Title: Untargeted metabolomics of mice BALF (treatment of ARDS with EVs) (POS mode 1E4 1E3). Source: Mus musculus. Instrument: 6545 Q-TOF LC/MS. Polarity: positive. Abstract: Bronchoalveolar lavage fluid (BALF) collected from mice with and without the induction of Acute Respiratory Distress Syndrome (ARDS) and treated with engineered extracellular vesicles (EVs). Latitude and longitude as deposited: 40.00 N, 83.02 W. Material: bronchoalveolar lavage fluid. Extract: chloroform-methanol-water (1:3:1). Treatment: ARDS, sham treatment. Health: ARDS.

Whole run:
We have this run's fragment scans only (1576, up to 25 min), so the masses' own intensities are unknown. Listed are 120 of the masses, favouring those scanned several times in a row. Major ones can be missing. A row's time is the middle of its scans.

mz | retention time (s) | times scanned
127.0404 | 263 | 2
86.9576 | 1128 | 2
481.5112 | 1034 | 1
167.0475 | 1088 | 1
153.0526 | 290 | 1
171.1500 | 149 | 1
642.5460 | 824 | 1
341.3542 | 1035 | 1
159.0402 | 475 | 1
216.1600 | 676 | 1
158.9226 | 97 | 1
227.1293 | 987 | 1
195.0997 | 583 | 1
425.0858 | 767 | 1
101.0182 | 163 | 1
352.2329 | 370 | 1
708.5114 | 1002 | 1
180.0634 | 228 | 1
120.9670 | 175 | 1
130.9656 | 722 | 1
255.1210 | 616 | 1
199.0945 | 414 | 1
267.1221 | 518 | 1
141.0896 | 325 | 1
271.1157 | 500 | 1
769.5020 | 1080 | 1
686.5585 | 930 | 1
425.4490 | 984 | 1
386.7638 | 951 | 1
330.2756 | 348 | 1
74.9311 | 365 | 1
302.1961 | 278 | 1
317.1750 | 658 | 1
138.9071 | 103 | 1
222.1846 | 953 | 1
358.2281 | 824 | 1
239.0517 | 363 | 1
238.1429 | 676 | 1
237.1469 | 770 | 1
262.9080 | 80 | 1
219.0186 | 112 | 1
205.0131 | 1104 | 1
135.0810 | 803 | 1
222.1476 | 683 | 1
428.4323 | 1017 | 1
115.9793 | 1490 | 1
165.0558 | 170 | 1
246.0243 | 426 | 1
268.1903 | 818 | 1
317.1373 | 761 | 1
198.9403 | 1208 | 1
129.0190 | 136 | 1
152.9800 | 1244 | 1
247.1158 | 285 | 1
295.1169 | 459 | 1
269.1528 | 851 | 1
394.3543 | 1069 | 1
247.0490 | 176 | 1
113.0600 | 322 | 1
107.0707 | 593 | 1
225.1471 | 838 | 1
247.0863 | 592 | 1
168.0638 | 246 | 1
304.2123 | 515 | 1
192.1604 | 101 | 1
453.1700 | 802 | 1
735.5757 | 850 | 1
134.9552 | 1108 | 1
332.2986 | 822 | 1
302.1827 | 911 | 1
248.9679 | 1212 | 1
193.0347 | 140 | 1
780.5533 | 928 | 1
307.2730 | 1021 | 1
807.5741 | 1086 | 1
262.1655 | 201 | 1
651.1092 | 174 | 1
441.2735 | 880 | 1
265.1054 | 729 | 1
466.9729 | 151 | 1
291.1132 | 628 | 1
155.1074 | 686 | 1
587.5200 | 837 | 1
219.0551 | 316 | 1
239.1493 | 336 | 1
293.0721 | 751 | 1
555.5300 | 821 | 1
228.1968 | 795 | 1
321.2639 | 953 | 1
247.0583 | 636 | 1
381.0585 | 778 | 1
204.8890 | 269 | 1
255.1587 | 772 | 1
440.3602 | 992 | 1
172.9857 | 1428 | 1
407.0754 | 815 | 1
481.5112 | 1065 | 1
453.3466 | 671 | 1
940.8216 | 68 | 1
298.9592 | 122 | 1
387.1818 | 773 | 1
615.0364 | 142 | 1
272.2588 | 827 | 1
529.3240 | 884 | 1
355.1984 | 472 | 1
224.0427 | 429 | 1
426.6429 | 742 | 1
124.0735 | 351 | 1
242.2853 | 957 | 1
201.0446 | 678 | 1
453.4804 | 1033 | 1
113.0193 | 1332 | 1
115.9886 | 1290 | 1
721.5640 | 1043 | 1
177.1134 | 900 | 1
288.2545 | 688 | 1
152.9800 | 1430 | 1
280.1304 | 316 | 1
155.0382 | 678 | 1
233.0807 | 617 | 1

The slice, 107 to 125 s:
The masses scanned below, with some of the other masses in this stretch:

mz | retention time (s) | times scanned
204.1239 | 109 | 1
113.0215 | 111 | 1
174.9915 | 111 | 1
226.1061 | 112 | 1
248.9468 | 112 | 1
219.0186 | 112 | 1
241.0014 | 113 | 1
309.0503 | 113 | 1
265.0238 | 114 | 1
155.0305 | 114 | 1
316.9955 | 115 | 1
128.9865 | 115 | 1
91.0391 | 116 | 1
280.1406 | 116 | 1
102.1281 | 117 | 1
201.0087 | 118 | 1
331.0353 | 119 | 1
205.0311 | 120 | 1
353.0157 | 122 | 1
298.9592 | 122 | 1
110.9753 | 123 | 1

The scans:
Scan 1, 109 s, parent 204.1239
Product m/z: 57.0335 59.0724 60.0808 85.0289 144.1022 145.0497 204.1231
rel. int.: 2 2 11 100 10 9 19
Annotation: C9H17NO4, seen as [M+H]+. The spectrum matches Acetylcarnitine, CC(=O)OC(CC(=O)[O-])C[N+](C)(C)C (MSI level 2).
Peak assignments: 204.1231 precursor; 145.0497 C6H9O4+; 144.1022 C7H14NO2+; 85.0289 C4H5O2+ acylcarnitine marker; 60.0808 C3H10N+ protonated trimethylamine; 57.0335 C3H5O+

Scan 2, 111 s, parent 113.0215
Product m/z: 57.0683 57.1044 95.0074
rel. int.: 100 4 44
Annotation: Tentative composition C3H6NaO3+. This ion alone may not settle the call. Much of the strong signal is not assigned to this ion.

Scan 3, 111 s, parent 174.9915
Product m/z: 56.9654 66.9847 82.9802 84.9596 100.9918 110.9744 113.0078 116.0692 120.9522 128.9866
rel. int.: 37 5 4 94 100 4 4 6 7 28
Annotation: Reads as inorganic or metal-containing ion. Estimated probability 0.80.

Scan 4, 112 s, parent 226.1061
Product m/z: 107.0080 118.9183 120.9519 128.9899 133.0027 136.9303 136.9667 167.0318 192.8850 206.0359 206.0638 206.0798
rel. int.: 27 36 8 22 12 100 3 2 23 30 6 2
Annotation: Elutes with scan 1, and the two masses fit one molecule, C9H17NO4, as [M+H]+ there and [M+Na]+ here. That would make the ion C9H17NNaO4+.

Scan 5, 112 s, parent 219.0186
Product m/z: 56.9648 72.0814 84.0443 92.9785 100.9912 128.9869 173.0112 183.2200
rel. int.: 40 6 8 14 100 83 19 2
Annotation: Reads as calcium adduct ion (CaC6H11O6+). Estimated probability 0.86.

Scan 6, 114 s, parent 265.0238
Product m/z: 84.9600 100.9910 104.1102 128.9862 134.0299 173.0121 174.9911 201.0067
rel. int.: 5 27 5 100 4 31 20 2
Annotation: Reads as calcium adduct ion (CaC7H13O8+). Estimated probability 0.84.

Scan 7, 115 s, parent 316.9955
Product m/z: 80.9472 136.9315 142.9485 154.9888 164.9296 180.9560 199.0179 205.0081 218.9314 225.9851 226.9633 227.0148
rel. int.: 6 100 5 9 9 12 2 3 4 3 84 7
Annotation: Reads as inorganic or metal-containing ion. Estimated probability 0.80.

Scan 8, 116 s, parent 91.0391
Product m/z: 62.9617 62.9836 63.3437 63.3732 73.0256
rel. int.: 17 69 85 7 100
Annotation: Ion C3H7O3+, likely [M+H]+ of C3H6O3; structure open. Much of the strong signal is not assigned to this ion.

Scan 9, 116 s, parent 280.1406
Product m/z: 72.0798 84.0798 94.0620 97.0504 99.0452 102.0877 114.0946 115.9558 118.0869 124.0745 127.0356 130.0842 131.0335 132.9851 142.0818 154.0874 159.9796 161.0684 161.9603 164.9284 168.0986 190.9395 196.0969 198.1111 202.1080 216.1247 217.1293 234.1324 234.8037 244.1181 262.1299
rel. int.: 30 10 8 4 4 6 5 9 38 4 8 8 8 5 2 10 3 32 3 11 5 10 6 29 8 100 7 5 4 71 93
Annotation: Ion C11H22NO7+, likely [M+H]+ of C11H21NO7; structure open. A better scan would help confirm this. Estimated probability 0.90.
Structure candidates for C11H21NO7 [M+H]+, most likely first: CC(C)C(NCC(=O)C(O)C(O)C(O)CO)C(=O)O 9%; N-(1-Deoxy-1-fructosyl)valine, CC(C)C(NCC1(O)OC(CO)C(O)C1O)C(=O)O 7%; N-(1-deoxy-fructopyranos-1-yl)-valine betaine, CC(C)C(NCC1(O)OCC(O)C(O)C1O)C(=O)O 3%; none of these 81%
Peak assignments: 262.1299 C11H20NO6+; 244.1181 C11H18NO5+; 202.1080 C9H16NO4+; 196.0969 C10H14NO3+; 154.0874 C8H12NO2+; 131.0335 C5H7O4+; 118.0869 C5H12NO2+

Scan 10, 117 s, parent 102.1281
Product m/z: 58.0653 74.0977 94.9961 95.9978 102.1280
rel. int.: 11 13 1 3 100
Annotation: Ion C6H16N+, likely [M+H]+ of C6H15N; structure open.

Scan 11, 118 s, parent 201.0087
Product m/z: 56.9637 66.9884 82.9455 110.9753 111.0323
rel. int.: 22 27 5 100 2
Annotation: Reads as inorganic or metal-containing ion. Estimated probability 0.80.

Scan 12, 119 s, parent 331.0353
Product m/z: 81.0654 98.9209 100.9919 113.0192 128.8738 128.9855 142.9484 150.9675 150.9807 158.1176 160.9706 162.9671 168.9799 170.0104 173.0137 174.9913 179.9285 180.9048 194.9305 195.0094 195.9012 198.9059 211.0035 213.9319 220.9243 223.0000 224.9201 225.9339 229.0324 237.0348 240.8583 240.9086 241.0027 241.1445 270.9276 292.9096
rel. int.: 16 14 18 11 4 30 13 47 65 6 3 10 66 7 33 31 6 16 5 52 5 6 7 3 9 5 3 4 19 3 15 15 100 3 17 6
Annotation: Ranked ion formulas (unconfirmed): C10H11N4O7S+ 0.28.

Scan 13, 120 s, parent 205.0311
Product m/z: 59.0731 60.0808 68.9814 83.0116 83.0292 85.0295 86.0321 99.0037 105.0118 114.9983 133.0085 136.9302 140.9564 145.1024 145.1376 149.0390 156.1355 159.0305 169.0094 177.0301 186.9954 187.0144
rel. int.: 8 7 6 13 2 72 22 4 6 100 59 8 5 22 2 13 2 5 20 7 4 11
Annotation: Losses from the precursor: 2 H2O to 169.0094.

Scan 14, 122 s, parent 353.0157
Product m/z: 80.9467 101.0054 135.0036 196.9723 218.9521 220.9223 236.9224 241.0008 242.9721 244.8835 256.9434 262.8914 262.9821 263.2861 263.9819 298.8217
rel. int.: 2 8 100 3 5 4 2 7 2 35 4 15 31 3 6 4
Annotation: Reads as inorganic or metal-containing ion. Estimated probability 0.80.

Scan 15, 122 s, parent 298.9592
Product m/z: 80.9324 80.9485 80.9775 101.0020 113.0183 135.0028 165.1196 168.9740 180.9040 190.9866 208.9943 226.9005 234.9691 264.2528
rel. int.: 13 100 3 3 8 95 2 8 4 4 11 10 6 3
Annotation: Reads as inorganic or metal-containing ion. A better scan would help confirm this. Estimated probability 0.78.

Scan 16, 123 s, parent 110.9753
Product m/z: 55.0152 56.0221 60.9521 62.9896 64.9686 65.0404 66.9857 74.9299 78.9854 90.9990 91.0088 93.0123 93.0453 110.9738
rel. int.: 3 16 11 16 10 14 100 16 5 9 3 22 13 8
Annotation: Tentative composition CH3O4S+.

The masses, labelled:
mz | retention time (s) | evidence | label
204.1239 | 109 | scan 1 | putatively Acetylcarnitine, C9H17NO4 [M+H]+
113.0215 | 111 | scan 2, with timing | probably [M+Na]+ of the molecule that gives 91.0391 (C3H6O3)
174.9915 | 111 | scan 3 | probably an inorganic or metal-containing ion
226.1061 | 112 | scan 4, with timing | probably [M+Na]+ of the molecule that gives 204.1239 (putatively Acetylcarnitine)
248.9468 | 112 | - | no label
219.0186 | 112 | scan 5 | probably a calcium adduct ion
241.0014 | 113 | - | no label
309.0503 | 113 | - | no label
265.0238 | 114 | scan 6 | probably a calcium adduct ion
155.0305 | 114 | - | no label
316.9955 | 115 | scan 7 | probably an inorganic or metal-containing ion
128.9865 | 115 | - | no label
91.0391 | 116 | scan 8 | probably C3H6O3 [M+H]+ (the spectrum may be mixed)
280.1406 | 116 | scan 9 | probably C11H21NO7 [M+H]+
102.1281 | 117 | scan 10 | probably C6H15N [M+H]+
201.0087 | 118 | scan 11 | probably an inorganic or metal-containing ion
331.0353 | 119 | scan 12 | no label
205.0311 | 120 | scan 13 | no label
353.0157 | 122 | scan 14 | probably an inorganic or metal-containing ion
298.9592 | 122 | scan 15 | probably an inorganic or metal-containing ion
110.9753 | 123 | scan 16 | tentatively CH3O4S+

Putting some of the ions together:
- At 109 s, 2 masses probably come from one molecule, putatively Acetylcarnitine (C9H17NO4): 204.1239 [M+H]+ and 226.1061 [M+Na]+.
- At 116 s, 2 masses probably come from one molecule, C3H6O3: 91.0391 [M+H]+ and 113.0215 [M+Na]+.